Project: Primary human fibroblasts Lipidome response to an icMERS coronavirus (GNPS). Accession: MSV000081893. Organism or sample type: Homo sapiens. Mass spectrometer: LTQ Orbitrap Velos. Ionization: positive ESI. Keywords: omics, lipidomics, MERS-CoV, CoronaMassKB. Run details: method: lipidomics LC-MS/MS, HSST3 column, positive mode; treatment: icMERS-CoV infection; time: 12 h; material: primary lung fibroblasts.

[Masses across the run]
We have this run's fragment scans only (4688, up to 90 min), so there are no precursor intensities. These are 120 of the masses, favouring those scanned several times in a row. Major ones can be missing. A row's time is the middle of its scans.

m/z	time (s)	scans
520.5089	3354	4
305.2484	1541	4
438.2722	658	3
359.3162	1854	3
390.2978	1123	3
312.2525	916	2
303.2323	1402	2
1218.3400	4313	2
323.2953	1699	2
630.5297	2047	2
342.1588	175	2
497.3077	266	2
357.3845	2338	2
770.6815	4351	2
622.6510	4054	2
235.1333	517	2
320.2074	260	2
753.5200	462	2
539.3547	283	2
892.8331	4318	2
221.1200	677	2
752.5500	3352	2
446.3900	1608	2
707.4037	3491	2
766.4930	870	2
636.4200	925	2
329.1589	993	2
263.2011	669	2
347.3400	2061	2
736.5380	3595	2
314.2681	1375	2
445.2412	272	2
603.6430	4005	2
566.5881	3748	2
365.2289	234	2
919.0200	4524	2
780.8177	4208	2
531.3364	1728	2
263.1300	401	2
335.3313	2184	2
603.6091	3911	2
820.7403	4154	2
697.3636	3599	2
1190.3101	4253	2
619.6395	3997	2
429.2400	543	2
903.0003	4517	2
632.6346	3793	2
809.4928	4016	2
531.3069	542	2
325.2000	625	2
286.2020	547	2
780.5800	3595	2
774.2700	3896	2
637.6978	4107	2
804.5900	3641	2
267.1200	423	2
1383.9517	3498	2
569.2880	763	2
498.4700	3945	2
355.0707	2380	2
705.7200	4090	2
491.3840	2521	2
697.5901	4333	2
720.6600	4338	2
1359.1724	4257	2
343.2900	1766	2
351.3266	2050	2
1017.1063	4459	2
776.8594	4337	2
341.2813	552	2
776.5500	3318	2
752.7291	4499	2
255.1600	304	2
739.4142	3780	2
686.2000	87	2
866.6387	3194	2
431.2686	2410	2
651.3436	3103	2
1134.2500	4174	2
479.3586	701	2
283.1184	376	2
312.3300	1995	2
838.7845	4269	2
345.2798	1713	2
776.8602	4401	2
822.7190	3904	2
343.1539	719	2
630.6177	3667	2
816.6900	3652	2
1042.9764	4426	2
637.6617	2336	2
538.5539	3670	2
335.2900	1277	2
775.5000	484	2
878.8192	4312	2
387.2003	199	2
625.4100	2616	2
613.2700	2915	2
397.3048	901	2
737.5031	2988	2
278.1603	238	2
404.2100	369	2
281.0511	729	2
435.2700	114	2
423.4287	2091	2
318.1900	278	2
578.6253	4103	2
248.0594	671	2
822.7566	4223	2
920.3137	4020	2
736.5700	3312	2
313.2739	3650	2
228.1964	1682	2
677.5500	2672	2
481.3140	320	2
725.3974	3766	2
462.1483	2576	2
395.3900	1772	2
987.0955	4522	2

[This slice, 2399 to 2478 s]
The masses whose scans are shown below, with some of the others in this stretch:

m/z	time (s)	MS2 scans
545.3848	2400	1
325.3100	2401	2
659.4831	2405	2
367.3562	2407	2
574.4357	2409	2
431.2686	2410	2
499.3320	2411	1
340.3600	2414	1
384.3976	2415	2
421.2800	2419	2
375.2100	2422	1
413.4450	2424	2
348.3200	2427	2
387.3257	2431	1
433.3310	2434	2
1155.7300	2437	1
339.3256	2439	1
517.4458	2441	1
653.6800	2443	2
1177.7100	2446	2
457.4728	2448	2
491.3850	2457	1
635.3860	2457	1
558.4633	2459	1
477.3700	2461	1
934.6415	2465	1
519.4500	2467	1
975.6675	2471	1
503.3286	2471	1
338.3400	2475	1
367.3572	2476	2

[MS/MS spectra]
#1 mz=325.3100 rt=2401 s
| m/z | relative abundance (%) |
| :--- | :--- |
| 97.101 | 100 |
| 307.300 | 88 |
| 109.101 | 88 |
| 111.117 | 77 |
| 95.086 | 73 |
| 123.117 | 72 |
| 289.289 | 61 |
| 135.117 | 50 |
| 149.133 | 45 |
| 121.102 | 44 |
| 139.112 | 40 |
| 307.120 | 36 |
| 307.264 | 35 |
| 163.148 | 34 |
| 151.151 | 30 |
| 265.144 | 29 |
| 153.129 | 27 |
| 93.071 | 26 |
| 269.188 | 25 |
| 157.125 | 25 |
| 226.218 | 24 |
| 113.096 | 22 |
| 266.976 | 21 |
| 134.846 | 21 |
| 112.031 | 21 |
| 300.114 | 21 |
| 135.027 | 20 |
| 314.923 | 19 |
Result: C21H41O2+; most likely C21H40O2 as [M+H]+. No structure assigned. (p = 0.77).
Annotated peaks: 93.071 = C7H9+ | 95.086 = C7H11+ | 97.101 = C7H13+ | 109.101 = C8H13+ | 111.117 = C8H15+ | 113.096 = C7H13O+ | 121.102 = C9H13+ | 123.117 = C9H15+ | 135.117 = C10H15+ | 139.112 = C9H15O+ | 149.133 = C11H17+ | 153.129 = C10H17O+ | 163.148 = C12H19+ | 289.289 = C21H37+ | 307.300 = C21H39O+

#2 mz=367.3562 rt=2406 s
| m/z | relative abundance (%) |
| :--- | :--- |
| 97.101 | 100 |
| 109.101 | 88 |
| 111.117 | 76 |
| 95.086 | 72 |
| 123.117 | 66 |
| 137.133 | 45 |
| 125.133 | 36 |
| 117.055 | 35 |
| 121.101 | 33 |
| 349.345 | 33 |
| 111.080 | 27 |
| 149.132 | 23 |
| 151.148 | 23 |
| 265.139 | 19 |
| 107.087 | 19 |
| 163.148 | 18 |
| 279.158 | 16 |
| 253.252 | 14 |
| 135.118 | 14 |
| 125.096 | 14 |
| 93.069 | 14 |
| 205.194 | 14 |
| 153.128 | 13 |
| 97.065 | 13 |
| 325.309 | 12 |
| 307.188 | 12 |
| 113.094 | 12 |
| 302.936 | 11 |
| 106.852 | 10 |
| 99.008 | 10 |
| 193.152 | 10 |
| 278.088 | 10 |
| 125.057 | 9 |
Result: C24H47O2+; most likely C24H46O2 as [M+H]+. No structure assigned. (p = 0.90).
Annotated peaks: 93.069 = C7H9+ | 95.086 = C7H11+ | 97.065 = C6H9O+ | 97.101 = C7H13+ | 107.087 = C8H11+ | 109.101 = C8H13+ | 111.080 = C7H11O+ | 111.117 = C8H15+ | 121.101 = C9H13+ | 123.117 = C9H15+ | 125.096 = C8H13O+ | 125.133 = C9H17+ | 135.118 = C10H15+ | 137.133 = C10H17+ | 149.132 = C11H17+ | 151.148 = C11H19+ | 153.128 = C10H17O+ | 163.148 = C12H19+ | 253.252 = C17H33O+ | 325.309 = C21H41O2+ | 349.345 = C24H45O+

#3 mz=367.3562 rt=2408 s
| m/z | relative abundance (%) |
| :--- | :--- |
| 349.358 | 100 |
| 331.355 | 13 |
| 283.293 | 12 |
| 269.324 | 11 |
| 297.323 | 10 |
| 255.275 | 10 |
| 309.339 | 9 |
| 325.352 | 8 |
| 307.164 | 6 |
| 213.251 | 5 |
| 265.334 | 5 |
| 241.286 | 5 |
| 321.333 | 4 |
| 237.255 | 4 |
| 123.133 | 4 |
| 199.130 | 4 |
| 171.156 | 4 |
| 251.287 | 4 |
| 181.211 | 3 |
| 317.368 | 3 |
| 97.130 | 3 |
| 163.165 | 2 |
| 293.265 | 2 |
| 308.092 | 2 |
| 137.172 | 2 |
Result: Composition C24H47O2+; not identified further. This scan alone may not settle the call. Much of the strong signal is not assigned to this ion.

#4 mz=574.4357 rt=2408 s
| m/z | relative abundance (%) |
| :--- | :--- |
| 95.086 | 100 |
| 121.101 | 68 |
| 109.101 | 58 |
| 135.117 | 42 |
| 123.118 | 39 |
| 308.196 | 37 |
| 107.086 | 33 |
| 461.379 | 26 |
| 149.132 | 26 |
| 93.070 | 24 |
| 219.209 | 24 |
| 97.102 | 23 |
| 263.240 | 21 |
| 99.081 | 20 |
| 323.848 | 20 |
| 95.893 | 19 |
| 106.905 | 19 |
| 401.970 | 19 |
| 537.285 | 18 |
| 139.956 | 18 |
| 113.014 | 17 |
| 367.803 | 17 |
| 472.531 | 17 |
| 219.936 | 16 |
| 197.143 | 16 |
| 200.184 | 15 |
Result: By mass alone: 135.117 C10H15+, 123.118 C9H15+, 107.086 C8H11+, 97.102 C7H13+, 95.086 C7H11+, 93.070 C7H9+.

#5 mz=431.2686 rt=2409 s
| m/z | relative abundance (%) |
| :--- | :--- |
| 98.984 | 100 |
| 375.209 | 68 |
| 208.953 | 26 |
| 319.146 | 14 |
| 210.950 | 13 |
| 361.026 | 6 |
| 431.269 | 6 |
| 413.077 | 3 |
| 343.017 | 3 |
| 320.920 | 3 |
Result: Best ion formula, uncertain: C28H35N2O2+. This scan alone may not settle the call.

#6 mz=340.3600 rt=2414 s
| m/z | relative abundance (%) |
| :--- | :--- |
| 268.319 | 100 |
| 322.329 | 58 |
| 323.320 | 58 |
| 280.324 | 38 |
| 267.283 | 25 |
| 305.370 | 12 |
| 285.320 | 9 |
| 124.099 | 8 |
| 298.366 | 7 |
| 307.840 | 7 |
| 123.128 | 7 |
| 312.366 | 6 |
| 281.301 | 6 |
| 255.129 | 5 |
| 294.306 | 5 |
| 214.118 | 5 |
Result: Best ion formula, uncertain: C22H46NO+. This scan alone may not settle the call.

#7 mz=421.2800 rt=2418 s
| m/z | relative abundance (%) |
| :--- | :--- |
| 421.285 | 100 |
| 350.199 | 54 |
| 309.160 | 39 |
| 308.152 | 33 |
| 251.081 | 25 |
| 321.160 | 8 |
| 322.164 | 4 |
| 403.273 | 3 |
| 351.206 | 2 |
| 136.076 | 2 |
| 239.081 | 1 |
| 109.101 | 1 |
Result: C27H37N2O2+; most likely C27H36N2O2 as [M+H]+. No structure assigned. (p = 0.81).
Annotated peaks: 251.081 = C15H11N2O2+ | 309.160 = C19H21N2O2+ | 321.160 = C20H21N2O2+ | 351.206 = C22H27N2O2+ | 403.273 = C27H35N2O+ | 421.285 = precursor
Chance of each structure for C27H36N2O2 [M+H]+: CCCCCCCCNc1ccc(NCCCCC)c2c1C(=O)c1ccccc1C2=O (in silico) 0.16 | CCCCC(CC)CNc1ccc(NCCC(C)C)c2c1C(=O)c1ccccc1C2=O 0.12 | none of these 0.72

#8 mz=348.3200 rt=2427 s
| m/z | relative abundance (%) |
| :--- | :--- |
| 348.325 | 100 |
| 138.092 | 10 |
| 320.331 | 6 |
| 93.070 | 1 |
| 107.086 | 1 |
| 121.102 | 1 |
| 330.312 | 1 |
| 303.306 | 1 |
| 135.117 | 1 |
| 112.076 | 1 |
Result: By mass alone: 121.102 C9H13+, 107.086 C8H11+.

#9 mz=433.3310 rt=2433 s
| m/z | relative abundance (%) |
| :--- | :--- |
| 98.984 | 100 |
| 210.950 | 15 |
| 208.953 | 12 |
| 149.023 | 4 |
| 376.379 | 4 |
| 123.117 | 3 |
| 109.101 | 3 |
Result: Best ion formula, uncertain: C27H45O4+. This scan alone may not settle the call. Much of the strong signal is not assigned to this ion.

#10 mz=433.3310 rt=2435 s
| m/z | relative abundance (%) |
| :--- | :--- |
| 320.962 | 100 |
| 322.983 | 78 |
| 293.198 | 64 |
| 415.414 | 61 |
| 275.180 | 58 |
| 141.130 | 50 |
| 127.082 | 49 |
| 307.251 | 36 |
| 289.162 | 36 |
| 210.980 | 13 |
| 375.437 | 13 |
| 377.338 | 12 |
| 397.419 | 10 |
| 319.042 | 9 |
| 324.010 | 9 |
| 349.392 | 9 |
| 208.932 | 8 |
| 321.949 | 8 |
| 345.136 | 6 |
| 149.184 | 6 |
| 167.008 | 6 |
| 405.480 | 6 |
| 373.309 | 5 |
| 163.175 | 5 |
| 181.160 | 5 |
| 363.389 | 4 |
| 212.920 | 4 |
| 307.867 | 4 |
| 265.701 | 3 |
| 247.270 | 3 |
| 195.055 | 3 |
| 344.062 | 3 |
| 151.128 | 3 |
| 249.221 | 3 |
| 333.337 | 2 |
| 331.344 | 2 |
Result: Best ion formula, uncertain: C27H45O4+. This scan alone may not settle the call. Much of the strong signal is not assigned to this ion.

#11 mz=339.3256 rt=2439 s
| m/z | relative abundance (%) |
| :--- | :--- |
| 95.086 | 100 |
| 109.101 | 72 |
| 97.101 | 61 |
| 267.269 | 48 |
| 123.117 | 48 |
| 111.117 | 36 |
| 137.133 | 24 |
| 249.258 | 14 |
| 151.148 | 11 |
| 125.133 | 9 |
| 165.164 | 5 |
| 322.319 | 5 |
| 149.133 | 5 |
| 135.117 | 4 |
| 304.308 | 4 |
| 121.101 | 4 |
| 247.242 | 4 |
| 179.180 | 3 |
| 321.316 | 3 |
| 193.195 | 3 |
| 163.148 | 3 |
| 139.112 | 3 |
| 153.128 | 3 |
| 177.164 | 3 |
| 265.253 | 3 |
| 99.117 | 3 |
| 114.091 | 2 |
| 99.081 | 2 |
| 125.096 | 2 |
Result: Best ion formula, uncertain: C22H43O2+. This scan alone may not settle the call. (p = 0.77).
Annotated peaks: 95.086 = C7H11+ | 97.101 = C7H13+ | 109.101 = C8H13+ | 111.117 = C8H15+ | 123.117 = C9H15+ | 125.133 = C9H17+ | 135.117 = C10H15+ | 137.133 = C10H17+ | 149.133 = C11H17+ | 151.148 = C11H19+ | 165.164 = C12H21+ | 249.258 = C18H33+ | 267.269 = C18H35O+

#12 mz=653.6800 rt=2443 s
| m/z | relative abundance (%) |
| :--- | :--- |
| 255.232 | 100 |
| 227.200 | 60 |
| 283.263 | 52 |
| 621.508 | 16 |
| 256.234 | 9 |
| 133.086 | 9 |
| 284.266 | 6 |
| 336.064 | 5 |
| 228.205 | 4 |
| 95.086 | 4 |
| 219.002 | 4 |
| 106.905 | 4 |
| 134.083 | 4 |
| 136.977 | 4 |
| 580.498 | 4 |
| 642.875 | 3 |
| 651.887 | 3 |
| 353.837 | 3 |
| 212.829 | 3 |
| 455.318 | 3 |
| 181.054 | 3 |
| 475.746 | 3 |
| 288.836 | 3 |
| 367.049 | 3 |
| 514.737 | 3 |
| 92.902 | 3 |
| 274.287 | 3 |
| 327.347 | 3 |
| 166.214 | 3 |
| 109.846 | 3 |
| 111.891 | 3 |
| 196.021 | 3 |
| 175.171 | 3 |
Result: Formula candidates: C43H89O3+ 0.38.

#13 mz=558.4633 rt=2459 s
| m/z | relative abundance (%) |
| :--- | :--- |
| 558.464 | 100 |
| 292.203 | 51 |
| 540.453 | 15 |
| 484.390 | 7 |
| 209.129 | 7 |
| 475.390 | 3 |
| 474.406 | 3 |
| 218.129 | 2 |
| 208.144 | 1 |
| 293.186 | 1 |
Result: C34H60N3O3+; most likely C34H59N3O3 as [M+H]+. No structure assigned. (p = 0.95).
Annotated peaks: 209.129 = C11H17N2O2+ | 292.203 = C16H26N3O2+ | 484.390 = C30H50N3O2+ | 540.453 = C34H58N3O2+ | 558.464 = precursor

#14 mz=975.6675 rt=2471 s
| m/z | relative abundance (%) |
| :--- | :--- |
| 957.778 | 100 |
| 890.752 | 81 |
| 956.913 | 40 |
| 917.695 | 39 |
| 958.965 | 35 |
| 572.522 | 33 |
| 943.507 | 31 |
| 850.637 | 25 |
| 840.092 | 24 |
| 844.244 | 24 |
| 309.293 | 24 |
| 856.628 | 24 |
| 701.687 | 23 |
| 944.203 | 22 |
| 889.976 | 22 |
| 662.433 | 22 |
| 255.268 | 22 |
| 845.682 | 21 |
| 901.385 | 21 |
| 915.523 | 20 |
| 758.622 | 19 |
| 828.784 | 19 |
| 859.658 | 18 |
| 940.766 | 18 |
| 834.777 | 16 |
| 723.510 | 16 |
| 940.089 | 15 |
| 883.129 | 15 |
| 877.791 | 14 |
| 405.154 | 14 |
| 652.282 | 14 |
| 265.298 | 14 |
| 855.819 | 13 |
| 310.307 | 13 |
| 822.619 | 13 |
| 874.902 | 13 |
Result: Best ion formula, uncertain: C58H91N2O10+. Another ion of the same compound would help confirm this. Much of the strong signal is not assigned to this ion.

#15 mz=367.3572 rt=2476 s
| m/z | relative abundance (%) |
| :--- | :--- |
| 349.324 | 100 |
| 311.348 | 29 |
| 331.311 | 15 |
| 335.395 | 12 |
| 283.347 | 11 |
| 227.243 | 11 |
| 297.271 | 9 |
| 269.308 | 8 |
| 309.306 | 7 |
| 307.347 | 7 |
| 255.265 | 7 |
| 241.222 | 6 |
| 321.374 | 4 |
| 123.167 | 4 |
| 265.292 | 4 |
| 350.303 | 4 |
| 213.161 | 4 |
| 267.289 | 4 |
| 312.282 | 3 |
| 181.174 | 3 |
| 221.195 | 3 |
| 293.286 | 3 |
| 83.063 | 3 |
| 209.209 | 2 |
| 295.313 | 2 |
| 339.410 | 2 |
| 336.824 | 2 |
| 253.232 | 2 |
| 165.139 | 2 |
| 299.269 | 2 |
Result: Composition C24H47O2+; not identified further. This scan alone may not settle the call. Much of the strong signal is not assigned to this ion.

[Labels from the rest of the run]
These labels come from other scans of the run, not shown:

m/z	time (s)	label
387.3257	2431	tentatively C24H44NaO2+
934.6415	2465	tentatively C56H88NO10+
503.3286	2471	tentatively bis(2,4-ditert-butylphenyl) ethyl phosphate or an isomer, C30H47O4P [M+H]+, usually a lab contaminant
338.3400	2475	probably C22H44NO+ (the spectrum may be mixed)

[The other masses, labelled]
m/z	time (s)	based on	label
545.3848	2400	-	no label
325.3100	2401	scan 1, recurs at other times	probably C21H40O2 [M+H]+ (perhaps background, or a peak's tail)
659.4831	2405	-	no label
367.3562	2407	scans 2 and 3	probably C24H46O2 [M+H]+
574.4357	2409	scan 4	no label
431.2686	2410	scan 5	tentatively C28H35N2O2+
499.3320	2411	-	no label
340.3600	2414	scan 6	tentatively C22H46NO+
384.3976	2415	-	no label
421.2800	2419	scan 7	probably C27H36N2O2 [M+H]+
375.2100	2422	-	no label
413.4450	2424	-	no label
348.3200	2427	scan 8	no label
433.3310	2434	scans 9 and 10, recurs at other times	tentatively C27H45O4+ (the spectrum may be mixed) (perhaps background, or a peak's tail)
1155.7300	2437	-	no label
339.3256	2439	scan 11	tentatively C22H43O2+
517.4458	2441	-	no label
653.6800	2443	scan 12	no label
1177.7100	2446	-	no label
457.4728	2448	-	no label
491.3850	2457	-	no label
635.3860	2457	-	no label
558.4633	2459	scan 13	probably C34H59N3O3 [M+H]+
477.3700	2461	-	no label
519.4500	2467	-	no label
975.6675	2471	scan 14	tentatively C58H91N2O10+ (the spectrum may be mixed)
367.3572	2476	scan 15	probably C24H47O2+ (the spectrum may be mixed)